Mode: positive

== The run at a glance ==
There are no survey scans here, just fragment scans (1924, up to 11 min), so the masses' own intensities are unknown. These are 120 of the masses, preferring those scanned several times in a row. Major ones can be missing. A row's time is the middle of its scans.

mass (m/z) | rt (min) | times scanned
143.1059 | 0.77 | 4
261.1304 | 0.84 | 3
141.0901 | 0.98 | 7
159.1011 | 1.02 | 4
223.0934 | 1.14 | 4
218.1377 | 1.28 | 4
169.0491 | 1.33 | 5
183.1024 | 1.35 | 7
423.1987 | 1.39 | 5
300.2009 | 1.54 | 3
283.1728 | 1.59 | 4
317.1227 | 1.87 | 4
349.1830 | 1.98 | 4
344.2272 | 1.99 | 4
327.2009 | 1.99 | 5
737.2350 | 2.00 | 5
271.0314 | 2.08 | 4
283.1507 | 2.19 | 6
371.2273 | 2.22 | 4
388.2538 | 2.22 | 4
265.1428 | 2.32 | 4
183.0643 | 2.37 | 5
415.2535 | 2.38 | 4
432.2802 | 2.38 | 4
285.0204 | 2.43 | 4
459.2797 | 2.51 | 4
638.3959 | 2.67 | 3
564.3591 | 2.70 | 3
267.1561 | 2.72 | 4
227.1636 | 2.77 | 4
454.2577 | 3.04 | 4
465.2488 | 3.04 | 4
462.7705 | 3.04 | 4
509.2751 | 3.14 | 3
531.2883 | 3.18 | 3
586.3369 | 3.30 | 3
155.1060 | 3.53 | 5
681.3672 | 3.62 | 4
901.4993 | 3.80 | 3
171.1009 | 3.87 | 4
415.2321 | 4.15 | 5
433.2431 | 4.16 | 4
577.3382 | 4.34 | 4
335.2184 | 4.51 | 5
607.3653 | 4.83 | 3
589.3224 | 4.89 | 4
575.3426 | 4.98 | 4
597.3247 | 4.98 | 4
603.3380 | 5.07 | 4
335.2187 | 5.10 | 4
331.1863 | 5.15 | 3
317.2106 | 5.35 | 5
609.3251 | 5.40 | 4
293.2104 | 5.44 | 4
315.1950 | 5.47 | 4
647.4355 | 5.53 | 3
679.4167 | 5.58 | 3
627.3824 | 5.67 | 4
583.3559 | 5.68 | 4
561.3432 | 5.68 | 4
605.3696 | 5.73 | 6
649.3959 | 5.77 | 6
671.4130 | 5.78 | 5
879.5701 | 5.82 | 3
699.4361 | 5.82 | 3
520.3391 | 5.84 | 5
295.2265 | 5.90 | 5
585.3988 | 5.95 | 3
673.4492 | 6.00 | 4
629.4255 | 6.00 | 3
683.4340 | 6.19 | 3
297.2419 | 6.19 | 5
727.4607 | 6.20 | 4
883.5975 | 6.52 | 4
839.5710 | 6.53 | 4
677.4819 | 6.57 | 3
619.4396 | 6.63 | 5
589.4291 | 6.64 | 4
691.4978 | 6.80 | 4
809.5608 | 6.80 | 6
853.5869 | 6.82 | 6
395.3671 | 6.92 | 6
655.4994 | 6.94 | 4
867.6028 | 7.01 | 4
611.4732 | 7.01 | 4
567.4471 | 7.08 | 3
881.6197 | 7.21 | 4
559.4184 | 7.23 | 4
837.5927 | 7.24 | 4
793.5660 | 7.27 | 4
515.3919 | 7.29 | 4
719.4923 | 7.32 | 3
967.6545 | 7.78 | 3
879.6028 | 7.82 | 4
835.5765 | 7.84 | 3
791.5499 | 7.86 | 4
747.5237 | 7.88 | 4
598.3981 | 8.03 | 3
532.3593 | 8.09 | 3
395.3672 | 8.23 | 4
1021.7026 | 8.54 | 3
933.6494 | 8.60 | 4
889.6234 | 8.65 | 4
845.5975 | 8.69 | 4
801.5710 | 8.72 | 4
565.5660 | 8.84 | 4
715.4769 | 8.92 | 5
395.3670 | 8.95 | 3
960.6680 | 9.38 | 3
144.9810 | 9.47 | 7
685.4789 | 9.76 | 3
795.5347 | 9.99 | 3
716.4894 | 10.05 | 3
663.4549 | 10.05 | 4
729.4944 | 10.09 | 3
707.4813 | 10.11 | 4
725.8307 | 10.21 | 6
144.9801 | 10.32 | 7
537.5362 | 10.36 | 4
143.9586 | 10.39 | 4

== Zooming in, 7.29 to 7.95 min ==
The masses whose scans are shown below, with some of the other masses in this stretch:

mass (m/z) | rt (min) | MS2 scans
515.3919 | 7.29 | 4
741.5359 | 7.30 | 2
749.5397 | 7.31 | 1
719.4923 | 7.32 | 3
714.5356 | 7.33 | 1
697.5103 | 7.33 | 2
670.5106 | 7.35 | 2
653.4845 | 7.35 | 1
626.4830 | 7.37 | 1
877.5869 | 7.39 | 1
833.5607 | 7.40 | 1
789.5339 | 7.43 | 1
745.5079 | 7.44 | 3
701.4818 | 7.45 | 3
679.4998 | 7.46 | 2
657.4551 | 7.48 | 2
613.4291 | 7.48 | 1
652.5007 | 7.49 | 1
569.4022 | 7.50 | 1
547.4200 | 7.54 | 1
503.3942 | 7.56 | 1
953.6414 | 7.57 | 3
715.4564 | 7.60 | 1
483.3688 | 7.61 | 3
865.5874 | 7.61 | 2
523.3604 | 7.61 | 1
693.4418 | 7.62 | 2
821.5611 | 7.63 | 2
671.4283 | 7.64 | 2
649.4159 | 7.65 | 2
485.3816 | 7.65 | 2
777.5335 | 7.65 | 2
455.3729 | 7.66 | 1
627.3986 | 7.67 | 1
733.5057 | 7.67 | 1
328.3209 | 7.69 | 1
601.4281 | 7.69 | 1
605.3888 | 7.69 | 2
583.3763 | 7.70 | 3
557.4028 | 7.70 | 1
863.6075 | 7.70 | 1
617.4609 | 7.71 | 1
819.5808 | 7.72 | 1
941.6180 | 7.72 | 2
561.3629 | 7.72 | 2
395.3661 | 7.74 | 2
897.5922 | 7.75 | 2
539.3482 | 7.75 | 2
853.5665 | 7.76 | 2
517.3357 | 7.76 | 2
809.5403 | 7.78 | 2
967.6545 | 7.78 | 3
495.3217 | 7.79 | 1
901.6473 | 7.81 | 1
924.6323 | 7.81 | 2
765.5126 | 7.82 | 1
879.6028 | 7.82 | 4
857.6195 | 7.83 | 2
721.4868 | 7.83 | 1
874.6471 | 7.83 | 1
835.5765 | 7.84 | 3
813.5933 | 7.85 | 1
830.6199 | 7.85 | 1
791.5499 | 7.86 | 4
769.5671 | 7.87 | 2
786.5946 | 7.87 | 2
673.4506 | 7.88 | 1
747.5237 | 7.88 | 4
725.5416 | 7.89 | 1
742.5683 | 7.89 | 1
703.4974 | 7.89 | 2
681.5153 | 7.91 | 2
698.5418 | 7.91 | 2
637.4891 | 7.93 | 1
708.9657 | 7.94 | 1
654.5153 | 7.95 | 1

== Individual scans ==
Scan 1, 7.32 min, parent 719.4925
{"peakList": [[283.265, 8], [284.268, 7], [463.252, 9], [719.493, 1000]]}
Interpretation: Best ion formula, uncertain: C36H72NaO12+. A better scan would help confirm this.

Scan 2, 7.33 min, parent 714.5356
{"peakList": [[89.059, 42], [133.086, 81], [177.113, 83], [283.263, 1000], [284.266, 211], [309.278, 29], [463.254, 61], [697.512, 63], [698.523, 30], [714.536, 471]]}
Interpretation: [M+NH4]+ of C36H72O12; probably CCCCCCCCCCCCCCCC(=O)OCCOCCOCCOCCOCCOCCOCCOCCOCCOCCO or a near isomer. Estimated probability 0.72.
Assigned peaks: 89.059 C4H9O2+ | 133.086 C6H13O3+ | 283.263 C18H35O2+ | 714.536 C36H76NO12+ (precursor)

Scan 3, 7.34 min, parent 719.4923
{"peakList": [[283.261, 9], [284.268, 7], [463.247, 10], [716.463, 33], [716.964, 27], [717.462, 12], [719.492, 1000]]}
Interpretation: Elutes with scan 2, and the two masses fit one molecule, C36H72O12, as [M+NH4]+ there and [M+Na]+ here. So this ion is probably C36H72NaO12+.

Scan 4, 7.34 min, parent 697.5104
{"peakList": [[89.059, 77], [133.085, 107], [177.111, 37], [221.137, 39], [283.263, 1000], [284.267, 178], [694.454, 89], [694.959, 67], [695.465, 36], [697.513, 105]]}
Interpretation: Comes out with scan 2, and the two masses fit one molecule, C36H72O12, as [M+NH4]+ there and [M+H]+ here. Tentatively CCCCCCCCCCCCCCCC(=O)OCCOCCOCCOCCOCCOCCOCCOCCOCCOCCO or a related isomer (C36H72O12, [M+H]+). Estimated probability 0.62. Class: Fatty Acyls.
Assigned peaks: 89.059 C4H9O2+ | 133.085 C6H13O3+ | 283.263 C18H35O2+ | 697.513 C36H73O12+ (precursor)

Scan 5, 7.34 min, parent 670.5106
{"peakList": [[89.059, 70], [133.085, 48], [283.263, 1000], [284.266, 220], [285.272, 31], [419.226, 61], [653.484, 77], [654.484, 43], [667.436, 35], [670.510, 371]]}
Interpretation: Best ion formula, uncertain: C34H72NO11+. Another ion of the same compound would help confirm this. Estimated probability 0.68.
Assigned peaks: 89.059 C4H9O2+ | 133.085 C6H13O3+ | 283.263 C18H35O2+ | 653.484 C34H69O11+ | 670.510 C34H72NO11+ (precursor)

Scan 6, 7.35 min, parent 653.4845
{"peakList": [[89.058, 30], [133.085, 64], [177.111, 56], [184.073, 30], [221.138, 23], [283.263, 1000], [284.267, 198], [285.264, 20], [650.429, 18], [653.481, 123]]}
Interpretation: Tentatively CCCCCCCCCCCCCCCC(=O)OCCOCCOCCOCCOCCOCCOCCOCCOCCO or a related isomer (C34H68O11, [M+H]+). Estimated probability 0.64.
Assigned peaks: 133.085 C6H13O3+ | 177.111 C8H17O4+ | 283.263 C18H35O2+ | 653.481 C34H69O11+ (precursor)

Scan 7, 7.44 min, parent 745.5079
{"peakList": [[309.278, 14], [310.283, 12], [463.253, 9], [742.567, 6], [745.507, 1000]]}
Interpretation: Best ion formula, uncertain: C38H74NaO12+. Estimated probability 0.54.
Possible structures for C38H74O12 [M+Na]+ (probability): 0.13 CCCCCCCCC=CCCCCCCCC(=O)OCCOCCOCCOCCOCCOCCOCCOCCOCCOCCO (in silico) | 0.87 something else
Assigned peaks: 309.278 C20H37O2+ | 463.253 C22H39O10+ | 745.507 C38H74NaO12+ (precursor)

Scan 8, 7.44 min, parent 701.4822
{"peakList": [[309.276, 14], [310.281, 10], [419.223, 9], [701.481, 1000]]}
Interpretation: Tentatively CCCCCCCCC=CCCCCCCCC(=O)OCCOCCOCCOCCOCCOCCOCCOCCOCCO or a related isomer (C36H70O11, [M+Na]+). Estimated probability 0.66.
Assigned peaks: 419.223 C18H36NaO9+ | 701.481 C36H70NaO11+ (precursor)

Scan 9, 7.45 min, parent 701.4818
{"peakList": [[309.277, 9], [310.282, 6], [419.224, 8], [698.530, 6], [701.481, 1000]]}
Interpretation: [M+Na]+ of C36H70O11; probably CCCCCCCCC=CCCCCCCCC(=O)OCCOCCOCCOCCOCCOCCOCCOCCOCCO or a near isomer. Estimated probability 0.74.
Assigned peaks: 309.277 C20H37O2+ | 701.481 C36H70NaO11+ (precursor)

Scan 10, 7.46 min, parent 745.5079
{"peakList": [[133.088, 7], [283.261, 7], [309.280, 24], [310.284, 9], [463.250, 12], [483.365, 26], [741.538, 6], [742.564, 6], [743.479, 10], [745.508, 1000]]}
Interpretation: Composition C38H74NaO12+; not identified further. A better scan would help confirm this.

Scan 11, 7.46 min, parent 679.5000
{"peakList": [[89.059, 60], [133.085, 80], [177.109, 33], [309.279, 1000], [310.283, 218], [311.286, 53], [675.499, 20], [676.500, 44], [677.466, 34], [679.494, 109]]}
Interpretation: Comes out with scan 9, and the two masses fit one molecule, C36H70O11, as [M+Na]+ there and [M+H]+ here. So this ion is probably C36H71O11+.
Assigned peaks: 89.059 C4H9O2+ | 133.085 C6H13O3+ | 309.279 C20H37O2+ | 679.494 C36H71O11+ (precursor)

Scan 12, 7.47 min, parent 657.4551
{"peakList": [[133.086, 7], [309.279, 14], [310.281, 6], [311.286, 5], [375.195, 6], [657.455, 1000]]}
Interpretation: Best ion formula, uncertain: C34H66NaO10+. Estimated probability 0.68.
Possible structures for C34H66O10 [M+Na]+ (probability): 0.40 CCCCCCCCC=CCCCCCCCC(=O)OCCOCCOCCOCCOCCOCCOCCOCCO | 0.60 something else
Assigned peaks: 309.279 C20H37O2+ | 375.195 C16H32NaO8+ | 657.455 C34H66NaO10+ (precursor)

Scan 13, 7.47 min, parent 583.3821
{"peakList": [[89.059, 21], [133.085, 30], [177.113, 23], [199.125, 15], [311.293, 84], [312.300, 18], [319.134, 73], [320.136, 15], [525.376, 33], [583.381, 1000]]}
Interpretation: Best ion formula, uncertain: C30H56NaO9+. Estimated probability 0.68.
Possible structures for C30H56O9 [M+Na]+ (probability): 0.19 CCCCCCCCC=CCCCCCCCC(=O)OCCOCCOCCOCCOCCOCC(=O)O (in silico) | 0.81 something else
Assigned peaks: 89.059 C4H9O2+ | 133.085 C6H13O3+ | 311.293 C20H39O2+ | 319.134 C12H24NaO8+ | 583.381 C30H56NaO9+ (precursor)

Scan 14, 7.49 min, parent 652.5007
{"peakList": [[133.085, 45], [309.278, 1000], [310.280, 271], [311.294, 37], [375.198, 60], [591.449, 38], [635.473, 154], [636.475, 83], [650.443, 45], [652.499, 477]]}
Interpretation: Tentatively CCCCCCCCC=CCCCCCCCC(=O)OCCOCCOCCOCCOCCOCCOCCOCCO or a related isomer (C34H66O10, [M+NH4]+). Estimated probability 0.57. Class: Fatty Acyls.
Assigned peaks: 309.278 C20H37O2+ | 635.473 C34H67O10+ | 652.499 C34H70NO10+ (precursor)

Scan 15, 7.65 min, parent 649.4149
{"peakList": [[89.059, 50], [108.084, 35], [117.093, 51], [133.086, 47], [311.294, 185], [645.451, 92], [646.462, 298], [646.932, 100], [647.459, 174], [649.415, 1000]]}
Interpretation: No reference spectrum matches. Formula: undetermined. By mass alone: 89.059 C4H9O2+.

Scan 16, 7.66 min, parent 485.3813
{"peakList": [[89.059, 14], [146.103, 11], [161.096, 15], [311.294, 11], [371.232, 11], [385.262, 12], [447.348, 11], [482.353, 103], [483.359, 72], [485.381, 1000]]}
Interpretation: Best ion formula, uncertain: C26H54NaO6+. A better scan would help confirm this.

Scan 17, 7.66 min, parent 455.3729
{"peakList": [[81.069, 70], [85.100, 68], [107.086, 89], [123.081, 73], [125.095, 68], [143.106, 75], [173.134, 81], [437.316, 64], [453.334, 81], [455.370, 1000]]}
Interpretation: Best ion formula, uncertain: C27H51O5+. Another ion of the same compound would help confirm this.

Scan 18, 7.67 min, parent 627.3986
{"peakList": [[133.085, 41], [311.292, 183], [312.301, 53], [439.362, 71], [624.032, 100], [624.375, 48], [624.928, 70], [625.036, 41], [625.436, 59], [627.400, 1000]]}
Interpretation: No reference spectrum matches. Formula: undetermined.

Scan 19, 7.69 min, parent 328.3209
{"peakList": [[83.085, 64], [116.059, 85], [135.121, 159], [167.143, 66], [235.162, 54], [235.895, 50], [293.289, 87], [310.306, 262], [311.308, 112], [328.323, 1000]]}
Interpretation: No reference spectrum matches. Formula: undetermined. By mass alone: 83.085 C6H11+.

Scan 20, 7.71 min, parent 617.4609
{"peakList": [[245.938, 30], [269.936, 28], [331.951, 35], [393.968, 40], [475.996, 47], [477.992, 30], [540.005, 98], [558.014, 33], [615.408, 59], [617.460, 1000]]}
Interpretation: Best ion formula, uncertain: C32H66NaO9+. Another ion of the same compound would help confirm this.

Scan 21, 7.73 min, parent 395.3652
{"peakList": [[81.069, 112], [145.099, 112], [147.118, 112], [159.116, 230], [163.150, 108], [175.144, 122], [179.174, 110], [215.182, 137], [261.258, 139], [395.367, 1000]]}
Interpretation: Best ion formula, uncertain: C29H47+. A better scan would help confirm this.

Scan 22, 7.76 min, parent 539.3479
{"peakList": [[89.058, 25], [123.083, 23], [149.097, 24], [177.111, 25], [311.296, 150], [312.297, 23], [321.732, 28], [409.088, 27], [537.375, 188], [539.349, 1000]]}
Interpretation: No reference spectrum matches. Formula: undetermined.

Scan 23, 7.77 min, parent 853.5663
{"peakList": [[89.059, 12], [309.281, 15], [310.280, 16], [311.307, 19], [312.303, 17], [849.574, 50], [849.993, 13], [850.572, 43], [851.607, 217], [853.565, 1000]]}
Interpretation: Best ion formula, uncertain: C42H86KO14+. Another ion of the same compound would help confirm this.

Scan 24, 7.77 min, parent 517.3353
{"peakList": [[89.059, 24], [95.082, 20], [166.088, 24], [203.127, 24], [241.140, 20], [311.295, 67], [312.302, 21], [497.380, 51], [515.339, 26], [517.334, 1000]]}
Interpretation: Best ion formula, uncertain: C27H49O9+. A better scan would help confirm this.

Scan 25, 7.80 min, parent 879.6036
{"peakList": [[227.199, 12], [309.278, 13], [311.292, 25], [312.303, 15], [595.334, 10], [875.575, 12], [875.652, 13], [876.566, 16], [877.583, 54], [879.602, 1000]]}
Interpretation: Best ion formula, uncertain: C44H88NaO15+. Another ion of the same compound would help confirm this.

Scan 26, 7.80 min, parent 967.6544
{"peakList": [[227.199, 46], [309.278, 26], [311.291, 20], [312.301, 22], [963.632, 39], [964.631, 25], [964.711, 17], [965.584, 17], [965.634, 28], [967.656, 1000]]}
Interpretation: Best ion formula, uncertain: C48H96NaO17+. Another ion of the same compound would help confirm this.

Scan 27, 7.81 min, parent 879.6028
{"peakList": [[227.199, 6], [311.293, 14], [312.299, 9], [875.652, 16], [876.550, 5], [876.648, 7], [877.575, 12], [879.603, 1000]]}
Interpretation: Best ion formula, uncertain: C44H88NaO15+. Another ion of the same compound would help confirm this.

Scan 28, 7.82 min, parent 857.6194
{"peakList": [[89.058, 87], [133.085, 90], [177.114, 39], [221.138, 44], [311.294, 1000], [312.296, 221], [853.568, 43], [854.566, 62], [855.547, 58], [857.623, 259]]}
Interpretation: Best ion formula, uncertain: C44H89O15+. Another ion of the same compound would help confirm this. Estimated probability 0.75.
Assigned peaks: 89.058 C4H9O2+ | 133.085 C6H13O3+ | 221.138 C10H21O5+ | 311.294 C20H39O2+ | 857.623 C44H89O15+ (precursor)

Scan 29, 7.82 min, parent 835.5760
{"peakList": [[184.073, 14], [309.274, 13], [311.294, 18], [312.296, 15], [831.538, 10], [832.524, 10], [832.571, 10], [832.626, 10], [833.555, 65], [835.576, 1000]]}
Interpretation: Best ion formula, uncertain: C42H84NaO14+. Another ion of the same compound would help confirm this.

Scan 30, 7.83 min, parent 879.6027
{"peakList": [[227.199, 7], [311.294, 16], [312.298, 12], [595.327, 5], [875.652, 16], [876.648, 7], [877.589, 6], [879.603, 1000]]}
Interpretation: Best ion formula, uncertain: C44H88NaO15+. Another ion of the same compound would help confirm this.

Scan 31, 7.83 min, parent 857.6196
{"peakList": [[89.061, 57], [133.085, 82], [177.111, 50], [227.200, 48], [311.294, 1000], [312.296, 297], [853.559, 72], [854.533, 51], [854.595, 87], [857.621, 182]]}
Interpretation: Best ion formula, uncertain: C44H89O15+. Estimated probability 0.73.
Possible structures for C44H88O15 [M+H]+ (probability): 0.18 CCCCCCCCCCCCCCCCCC(=O)OCCOCCOCCOCCOCCOCCOCCOCCOCCOCCOCCOCCOCCO (in silico) | 0.82 something else
Assigned peaks: 133.085 C6H13O3+ | 177.111 C8H17O4+ | 227.200 C14H27O2+ | 311.294 C20H39O2+ | 857.621 C44H89O15+ (precursor)

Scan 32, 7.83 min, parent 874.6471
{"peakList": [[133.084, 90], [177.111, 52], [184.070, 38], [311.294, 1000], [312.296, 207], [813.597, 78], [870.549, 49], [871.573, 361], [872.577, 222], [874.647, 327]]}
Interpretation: Best ion formula, uncertain: C44H92NO15+. Estimated probability 0.61.
Possible structures for C44H88O15 [M+NH4]+ (probability): 0.19 CCCCCCCCCCCCCCCCCC(=O)OCCOCCOCCOCCOCCOCCOCCOCCOCCOCCOCCOCCOCCO (in silico) | 0.81 something else
Assigned peaks: 133.084 C6H13O3+ | 177.111 C8H17O4+ | 311.294 C20H39O2+ | 874.647 C44H92NO15+ (precursor)

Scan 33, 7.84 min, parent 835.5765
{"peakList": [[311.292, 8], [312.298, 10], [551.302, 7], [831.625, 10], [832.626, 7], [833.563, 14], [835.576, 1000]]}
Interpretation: Best ion formula, uncertain: C42H84NaO14+. Another ion of the same compound would help confirm this.

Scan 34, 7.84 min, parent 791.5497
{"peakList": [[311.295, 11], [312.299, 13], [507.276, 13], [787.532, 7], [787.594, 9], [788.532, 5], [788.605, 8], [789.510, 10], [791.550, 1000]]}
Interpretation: Best ion formula, uncertain: C41H80N2O10P+. A better scan would help confirm this.

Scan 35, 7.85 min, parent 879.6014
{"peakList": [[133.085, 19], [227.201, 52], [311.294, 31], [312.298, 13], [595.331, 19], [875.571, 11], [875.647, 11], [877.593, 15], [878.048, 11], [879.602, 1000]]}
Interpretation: Best ion formula, uncertain: C44H88NaO15+. Another ion of the same compound would help confirm this.

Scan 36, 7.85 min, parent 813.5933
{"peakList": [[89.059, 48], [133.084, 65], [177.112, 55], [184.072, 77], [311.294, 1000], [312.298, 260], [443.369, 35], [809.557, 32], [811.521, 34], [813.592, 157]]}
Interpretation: Tentatively CCCCCCCCCCCCCCCCCC(=O)OCCOCCOCCOCCOCCOCCOCCOCCOCCOCCOCCOCCO or a related isomer (C42H84O14, [M+H]+). A better scan would help confirm this. Estimated probability 0.54.
Assigned peaks: 89.059 C4H9O2+ | 177.112 C8H17O4+ | 311.294 C20H39O2+ | 813.592 C42H85O14+ (precursor)

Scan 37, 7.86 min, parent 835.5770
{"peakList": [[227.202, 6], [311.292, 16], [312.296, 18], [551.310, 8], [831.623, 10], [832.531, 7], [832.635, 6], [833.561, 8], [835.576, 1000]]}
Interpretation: Appears at about the same time as scan 36, and together they fit one molecule, C42H84O14, as [M+H]+ there and [M+Na]+ here. That would make the ion C42H84NaO14+.

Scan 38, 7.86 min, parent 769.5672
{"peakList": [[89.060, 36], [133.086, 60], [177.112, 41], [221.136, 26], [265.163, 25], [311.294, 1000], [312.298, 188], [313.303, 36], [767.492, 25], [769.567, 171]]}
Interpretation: Tentatively CCCCCCCCCCCCCCCCCC(=O)OCCOCCOCCOCCOCCOCCOCCOCCOCCOCCOCCO or a related isomer (C40H80O13, [M+H]+). Estimated probability 0.66.
Assigned peaks: 133.086 C6H13O3+ | 177.112 C8H17O4+ | 311.294 C20H39O2+ | 769.567 C40H81O13+ (precursor)

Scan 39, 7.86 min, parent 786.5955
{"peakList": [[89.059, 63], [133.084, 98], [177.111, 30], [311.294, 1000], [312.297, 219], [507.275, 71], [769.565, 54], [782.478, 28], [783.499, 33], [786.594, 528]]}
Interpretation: Appears at about the same time as scan 38, and together they fit one molecule, C40H80O13, as [M+H]+ there and [M+NH4]+ here. Tentatively CCCCCCCCCCCCCCCCCC(=O)OCCOCCOCCOCCOCCOCCOCCOCCOCCOCCOCCO or a related isomer (C40H80O13, [M+NH4]+). Estimated probability 0.65.
Assigned peaks: 89.059 C4H9O2+ | 311.294 C20H39O2+ | 769.565 C40H81O13+ | 786.594 C40H84NO13+ (precursor)

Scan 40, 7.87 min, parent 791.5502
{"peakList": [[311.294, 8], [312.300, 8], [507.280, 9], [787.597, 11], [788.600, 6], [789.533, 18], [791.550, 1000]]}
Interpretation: Elutes with scan 38, and the two masses fit one molecule, C40H80O13, as [M+H]+ there and [M+Na]+ here. From this scan alone: Best ion formula, uncertain: C41H80N2O10P+. A better scan would help confirm this.

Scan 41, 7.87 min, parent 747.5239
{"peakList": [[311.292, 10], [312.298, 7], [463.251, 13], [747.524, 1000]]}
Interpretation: Tentatively CCCCCCCCCCCCCCCCCC(=O)OCCOCCOCCOCCOCCOCCOCCOCCOCCOCCO or a related isomer (C38H76O12, [M+Na]+). Estimated probability 0.51.
Assigned peaks: 311.292 C20H39O2+ | 463.251 C20H40NaO10+ | 747.524 C38H76NaO12+ (precursor)

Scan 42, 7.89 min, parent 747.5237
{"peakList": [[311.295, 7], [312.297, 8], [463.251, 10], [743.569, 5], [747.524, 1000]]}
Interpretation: Tentatively CCCCCCCCCCCCCCCCCC(=O)OCCOCCOCCOCCOCCOCCOCCOCCOCCOCCO or a related isomer (C38H76O12, [M+Na]+).

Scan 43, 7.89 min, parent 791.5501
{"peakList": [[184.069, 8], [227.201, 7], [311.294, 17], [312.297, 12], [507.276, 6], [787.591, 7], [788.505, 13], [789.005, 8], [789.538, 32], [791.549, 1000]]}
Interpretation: Comes out with scan 38, and together they fit one molecule, C40H80O13, as [M+H]+ there and [M+Na]+ here. Without that clue: Best ion formula, uncertain: C41H80N2O10P+. A better scan would help confirm this.

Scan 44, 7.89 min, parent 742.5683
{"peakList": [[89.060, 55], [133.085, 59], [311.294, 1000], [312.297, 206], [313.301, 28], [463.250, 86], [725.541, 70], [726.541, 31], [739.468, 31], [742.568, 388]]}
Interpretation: Appears at about the same time as scan 41, and the two masses fit one molecule, C38H76O12, as [M+Na]+ there and [M+NH4]+ here. Tentatively CCCCCCCCCCCCCCCCCC(=O)OCCOCCOCCOCCOCCOCCOCCOCCOCCOCCO or a related isomer (C38H76O12, [M+NH4]+). Estimated probability 0.68.
Assigned peaks: 89.060 C4H9O2+ | 133.085 C6H13O3+ | 311.294 C20H39O2+ | 725.541 C38H77O12+ | 742.568 C38H80NO12+ (precursor)

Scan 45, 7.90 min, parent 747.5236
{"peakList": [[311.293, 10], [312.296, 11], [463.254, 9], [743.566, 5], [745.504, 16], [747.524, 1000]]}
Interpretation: Best ion formula, uncertain: C38H76NaO12+. A better scan would help confirm this.

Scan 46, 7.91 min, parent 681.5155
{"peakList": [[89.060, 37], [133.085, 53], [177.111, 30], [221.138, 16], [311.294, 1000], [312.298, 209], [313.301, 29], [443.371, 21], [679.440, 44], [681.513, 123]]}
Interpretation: Tentatively CCCCCCCCCCCCCCCCCC(=O)OCCOCCOCCOCCOCCOCCOCCOCCOCCO or a related isomer (C36H72O11, [M+H]+). Estimated probability 0.67.
Assigned peaks: 133.085 C6H13O3+ | 311.294 C20H39O2+ | 681.513 C36H73O11+ (precursor)

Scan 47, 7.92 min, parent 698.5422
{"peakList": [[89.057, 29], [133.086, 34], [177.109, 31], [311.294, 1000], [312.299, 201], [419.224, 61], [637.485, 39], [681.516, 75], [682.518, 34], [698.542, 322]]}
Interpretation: Elutes with scan 46, and together they fit one molecule, C36H72O11, as [M+H]+ there and [M+NH4]+ here. That would make the ion C36H76NO11+.
Assigned peaks: 311.294 C20H39O2+ | 698.542 C36H76NO11+ (precursor)

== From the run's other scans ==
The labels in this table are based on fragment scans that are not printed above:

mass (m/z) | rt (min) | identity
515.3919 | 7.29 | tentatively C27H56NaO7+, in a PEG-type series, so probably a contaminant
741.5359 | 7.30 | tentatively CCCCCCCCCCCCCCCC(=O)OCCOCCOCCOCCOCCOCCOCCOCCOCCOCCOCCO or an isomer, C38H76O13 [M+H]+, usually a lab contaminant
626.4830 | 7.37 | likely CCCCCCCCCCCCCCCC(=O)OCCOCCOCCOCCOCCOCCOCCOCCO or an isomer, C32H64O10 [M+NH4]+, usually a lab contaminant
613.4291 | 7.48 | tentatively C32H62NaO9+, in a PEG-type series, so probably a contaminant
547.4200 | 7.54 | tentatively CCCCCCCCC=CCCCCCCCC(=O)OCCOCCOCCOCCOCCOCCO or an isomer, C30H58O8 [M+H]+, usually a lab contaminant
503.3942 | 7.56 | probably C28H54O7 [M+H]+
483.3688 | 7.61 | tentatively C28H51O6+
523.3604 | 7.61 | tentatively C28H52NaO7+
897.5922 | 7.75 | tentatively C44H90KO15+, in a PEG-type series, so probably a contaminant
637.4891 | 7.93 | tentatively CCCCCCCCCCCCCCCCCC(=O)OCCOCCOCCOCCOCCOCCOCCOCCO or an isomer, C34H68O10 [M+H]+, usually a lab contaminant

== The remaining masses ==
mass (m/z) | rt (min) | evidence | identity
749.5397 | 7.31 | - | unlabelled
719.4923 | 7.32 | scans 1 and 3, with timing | probably [M+Na]+ of the molecule that gives 714.5356 (C36H72O12), usually a lab contaminant
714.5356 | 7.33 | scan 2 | likely CCCCCCCCCCCCCCCC(=O)OCCOCCOCCOCCOCCOCCOCCOCCOCCOCCO or an isomer, C36H72O12 [M+NH4]+, usually a lab contaminant
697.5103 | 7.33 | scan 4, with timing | probably [M+H]+ of the molecule that gives 714.5356 (C36H72O12), usually a lab contaminant
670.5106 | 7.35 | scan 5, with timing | probably [M+NH4]+ of the molecule that gives 653.4845 (C34H68O11), usually a lab contaminant
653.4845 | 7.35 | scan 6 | tentatively CCCCCCCCCCCCCCCC(=O)OCCOCCOCCOCCOCCOCCOCCOCCOCCO or an isomer, C34H68O11 [M+H]+, usually a lab contaminant
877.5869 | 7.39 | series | likely a PEG-type polymer or detergent, in a series 44.026 Da apart in neutral mass
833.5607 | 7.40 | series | likely a PEG-type polymer or detergent, in a series 44.026 Da apart in neutral mass
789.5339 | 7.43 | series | likely a PEG-type polymer or detergent, in a series 44.026 Da apart in neutral mass
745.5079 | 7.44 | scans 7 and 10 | tentatively C38H74NaO12+, in a PEG-type series, so probably a contaminant
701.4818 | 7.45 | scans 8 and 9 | likely CCCCCCCCC=CCCCCCCCC(=O)OCCOCCOCCOCCOCCOCCOCCOCCOCCO or an isomer, C36H70O11 [M+Na]+, usually a lab contaminant
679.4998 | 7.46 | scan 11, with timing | probably [M+H]+ of the molecule that gives 701.4818 (C36H70O11), usually a lab contaminant
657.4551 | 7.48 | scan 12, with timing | probably [M+Na]+ of the molecule that gives 652.5007 (C34H66O10), usually a lab contaminant
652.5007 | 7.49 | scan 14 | tentatively CCCCCCCCC=CCCCCCCCC(=O)OCCOCCOCCOCCOCCOCCOCCOCCO or an isomer, C34H66O10 [M+NH4]+, usually a lab contaminant
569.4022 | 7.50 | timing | probably [M+Na]+ of the molecule that gives 547.4200 (tentatively CCCCCCCCC=CCCCCCCCC(=O)OCCOCCOCCOCCOCCOCCO or an isomer), usually a lab contaminant
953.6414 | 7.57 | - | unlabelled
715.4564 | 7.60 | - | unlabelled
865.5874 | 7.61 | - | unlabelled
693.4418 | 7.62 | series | likely a PEG-type polymer or detergent, in a series 44.026 Da apart in neutral mass
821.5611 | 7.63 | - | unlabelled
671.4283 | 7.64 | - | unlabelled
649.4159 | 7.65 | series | likely a PEG-type polymer or detergent, in a series 44.026 Da apart in neutral mass
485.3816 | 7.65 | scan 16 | tentatively C26H54NaO6+
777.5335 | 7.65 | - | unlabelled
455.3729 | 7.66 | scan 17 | tentatively C27H51O5+
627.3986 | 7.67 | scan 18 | unlabelled
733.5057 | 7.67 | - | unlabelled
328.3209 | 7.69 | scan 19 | unlabelled
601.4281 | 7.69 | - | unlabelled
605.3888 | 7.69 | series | likely a PEG-type polymer or detergent, in a series 44.026 Da apart in neutral mass
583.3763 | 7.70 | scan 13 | tentatively C30H56NaO9+, in a PEG-type series, so probably a contaminant
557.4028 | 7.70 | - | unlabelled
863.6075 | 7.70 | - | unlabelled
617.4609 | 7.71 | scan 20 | tentatively C32H66NaO9+
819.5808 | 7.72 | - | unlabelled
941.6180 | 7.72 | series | likely a PEG-type polymer or detergent, in a series 44.026 Da apart in neutral mass
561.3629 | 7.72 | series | likely a PEG-type polymer or detergent, in a series 44.026 Da apart in neutral mass
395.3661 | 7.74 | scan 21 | tentatively C29H47+
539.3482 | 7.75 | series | likely a PEG-type polymer or detergent, in a series 44.026 Da apart in neutral mass
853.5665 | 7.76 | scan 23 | tentatively C42H86KO14+, in a PEG-type series, so probably a contaminant
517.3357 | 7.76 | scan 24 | tentatively C27H49O9+, in a PEG-type series, so probably a contaminant
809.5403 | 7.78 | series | likely a PEG-type polymer or detergent, in a series 44.026 Da apart in neutral mass
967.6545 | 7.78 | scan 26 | tentatively C48H96NaO17+
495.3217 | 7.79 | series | likely a PEG-type polymer or detergent, in a series 44.026 Da apart in neutral mass
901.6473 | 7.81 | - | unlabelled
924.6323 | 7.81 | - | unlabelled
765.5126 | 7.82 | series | likely a PEG-type polymer or detergent, in a series 44.026 Da apart in neutral mass
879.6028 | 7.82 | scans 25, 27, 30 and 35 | tentatively C44H88NaO15+
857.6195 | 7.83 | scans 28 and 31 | tentatively C44H89O15+
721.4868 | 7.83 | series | likely a PEG-type polymer or detergent, in a series 44.026 Da apart in neutral mass
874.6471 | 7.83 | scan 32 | tentatively C44H92NO15+
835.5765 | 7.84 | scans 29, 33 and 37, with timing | probably [M+Na]+ of the molecule that gives 813.5933 (C42H84O14), usually a lab contaminant
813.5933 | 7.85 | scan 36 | tentatively CCCCCCCCCCCCCCCCCC(=O)OCCOCCOCCOCCOCCOCCOCCOCCOCCOCCOCCOCCO or an isomer, C42H84O14 [M+H]+, usually a lab contaminant
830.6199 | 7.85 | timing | probably [M+NH4]+ of the molecule that gives 813.5933 (C42H84O14), usually a lab contaminant
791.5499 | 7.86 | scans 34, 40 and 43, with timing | tentatively C41H80N2O10P+, though it may just be [M+Na]+ of the molecule that gives 769.5671 (C40H80O13), usually a lab contaminant
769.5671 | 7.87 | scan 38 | tentatively CCCCCCCCCCCCCCCCCC(=O)OCCOCCOCCOCCOCCOCCOCCOCCOCCOCCOCCO or an isomer, C40H80O13 [M+H]+, usually a lab contaminant
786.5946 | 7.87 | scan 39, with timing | probably [M+NH4]+ of the molecule that gives 769.5671 (C40H80O13), usually a lab contaminant
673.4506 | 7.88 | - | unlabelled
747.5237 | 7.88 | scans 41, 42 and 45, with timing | probably [M+Na]+ of the molecule that gives 742.5683 (C38H76O12), usually a lab contaminant
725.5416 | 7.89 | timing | probably [M+H]+ of the molecule that gives 742.5683 (C38H76O12), usually a lab contaminant
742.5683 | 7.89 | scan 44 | tentatively CCCCCCCCCCCCCCCCCC(=O)OCCOCCOCCOCCOCCOCCOCCOCCOCCOCCO or an isomer, C38H76O12 [M+NH4]+, usually a lab contaminant
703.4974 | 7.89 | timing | probably [M+Na]+ of the molecule that gives 681.5153 (C36H72O11), usually a lab contaminant
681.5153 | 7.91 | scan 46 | tentatively CCCCCCCCCCCCCCCCCC(=O)OCCOCCOCCOCCOCCOCCOCCOCCOCCO or an isomer, C36H72O11 [M+H]+, usually a lab contaminant
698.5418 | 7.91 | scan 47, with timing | probably [M+NH4]+ of the molecule that gives 681.5153 (C36H72O11), usually a lab contaminant
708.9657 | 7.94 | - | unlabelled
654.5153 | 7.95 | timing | probably [M+NH4]+ of the molecule that gives 637.4891 (C34H68O10), usually a lab contaminant

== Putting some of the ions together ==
- At 7.33 min, 3 masses probably come from one molecule, likely CCCCCCCCCCCCCCCC(=O)OCCOCCOCCOCCOCCOCCOCCOCCOCCOCCO or an isomer (C36H72O12), usually a lab contaminant: 714.5356 [M+NH4]+, 697.5103 [M+H]+ and 719.4923 [M+Na]+.
- At 7.35 min, 2 masses probably come from one molecule, tentatively CCCCCCCCCCCCCCCC(=O)OCCOCCOCCOCCOCCOCCOCCOCCOCCO or an isomer (C34H68O11), usually a lab contaminant: 653.4845 [M+H]+ and 670.5106 [M+NH4]+.
- At 7.45 min, 2 masses probably come from one molecule, likely CCCCCCCCC=CCCCCCCCC(=O)OCCOCCOCCOCCOCCOCCOCCOCCOCCO or an isomer (C36H70O11), usually a lab contaminant: 701.4818 [M+Na]+ and 679.4998 [M+H]+.
- At 7.49 min, 2 masses probably come from one molecule, tentatively CCCCCCCCC=CCCCCCCCC(=O)OCCOCCOCCOCCOCCOCCOCCOCCO or an isomer (C34H66O10), usually a lab contaminant: 652.5007 [M+NH4]+ and 657.4551 [M+Na]+.
- At 7.54 min, 2 masses probably come from one molecule, tentatively CCCCCCCCC=CCCCCCCCC(=O)OCCOCCOCCOCCOCCOCCO or an isomer (C30H58O8), usually a lab contaminant: 547.4200 [M+H]+ and 569.4022 [M+Na]+.
- At 7.85 min, 3 masses probably come from one molecule, tentatively CCCCCCCCCCCCCCCCCC(=O)OCCOCCOCCOCCOCCOCCOCCOCCOCCOCCOCCOCCO or an isomer (C42H84O14), usually a lab contaminant: 813.5933 [M+H]+, 835.5765 [M+Na]+ and 830.6199 [M+NH4]+.
- At 7.87 min, 2 masses probably come from one molecule, tentatively CCCCCCCCCCCCCCCCCC(=O)OCCOCCOCCOCCOCCOCCOCCOCCOCCOCCOCCO or an isomer (C40H80O13), usually a lab contaminant: 769.5671 [M+H]+ and 786.5946 [M+NH4]+.
- At 7.89 min, 3 masses probably come from one molecule, tentatively CCCCCCCCCCCCCCCCCC(=O)OCCOCCOCCOCCOCCOCCOCCOCCOCCOCCO or an isomer (C38H76O12), usually a lab contaminant: 742.5683 [M+NH4]+, 725.5416 [M+H]+ and 747.5237 [M+Na]+.
- At 7.91 min, 3 masses probably come from one molecule, tentatively CCCCCCCCCCCCCCCCCC(=O)OCCOCCOCCOCCOCCOCCOCCOCCOCCO or an isomer (C36H72O11), usually a lab contaminant: 681.5153 [M+H]+, 703.4974 [M+Na]+ and 698.5418 [M+NH4]+.
- At 7.93 min, 2 masses probably come from one molecule, tentatively CCCCCCCCCCCCCCCCCC(=O)OCCOCCOCCOCCOCCOCCOCCOCCO or an isomer (C34H68O10), usually a lab contaminant: 637.4891 [M+H]+ and 654.5153 [M+NH4]+.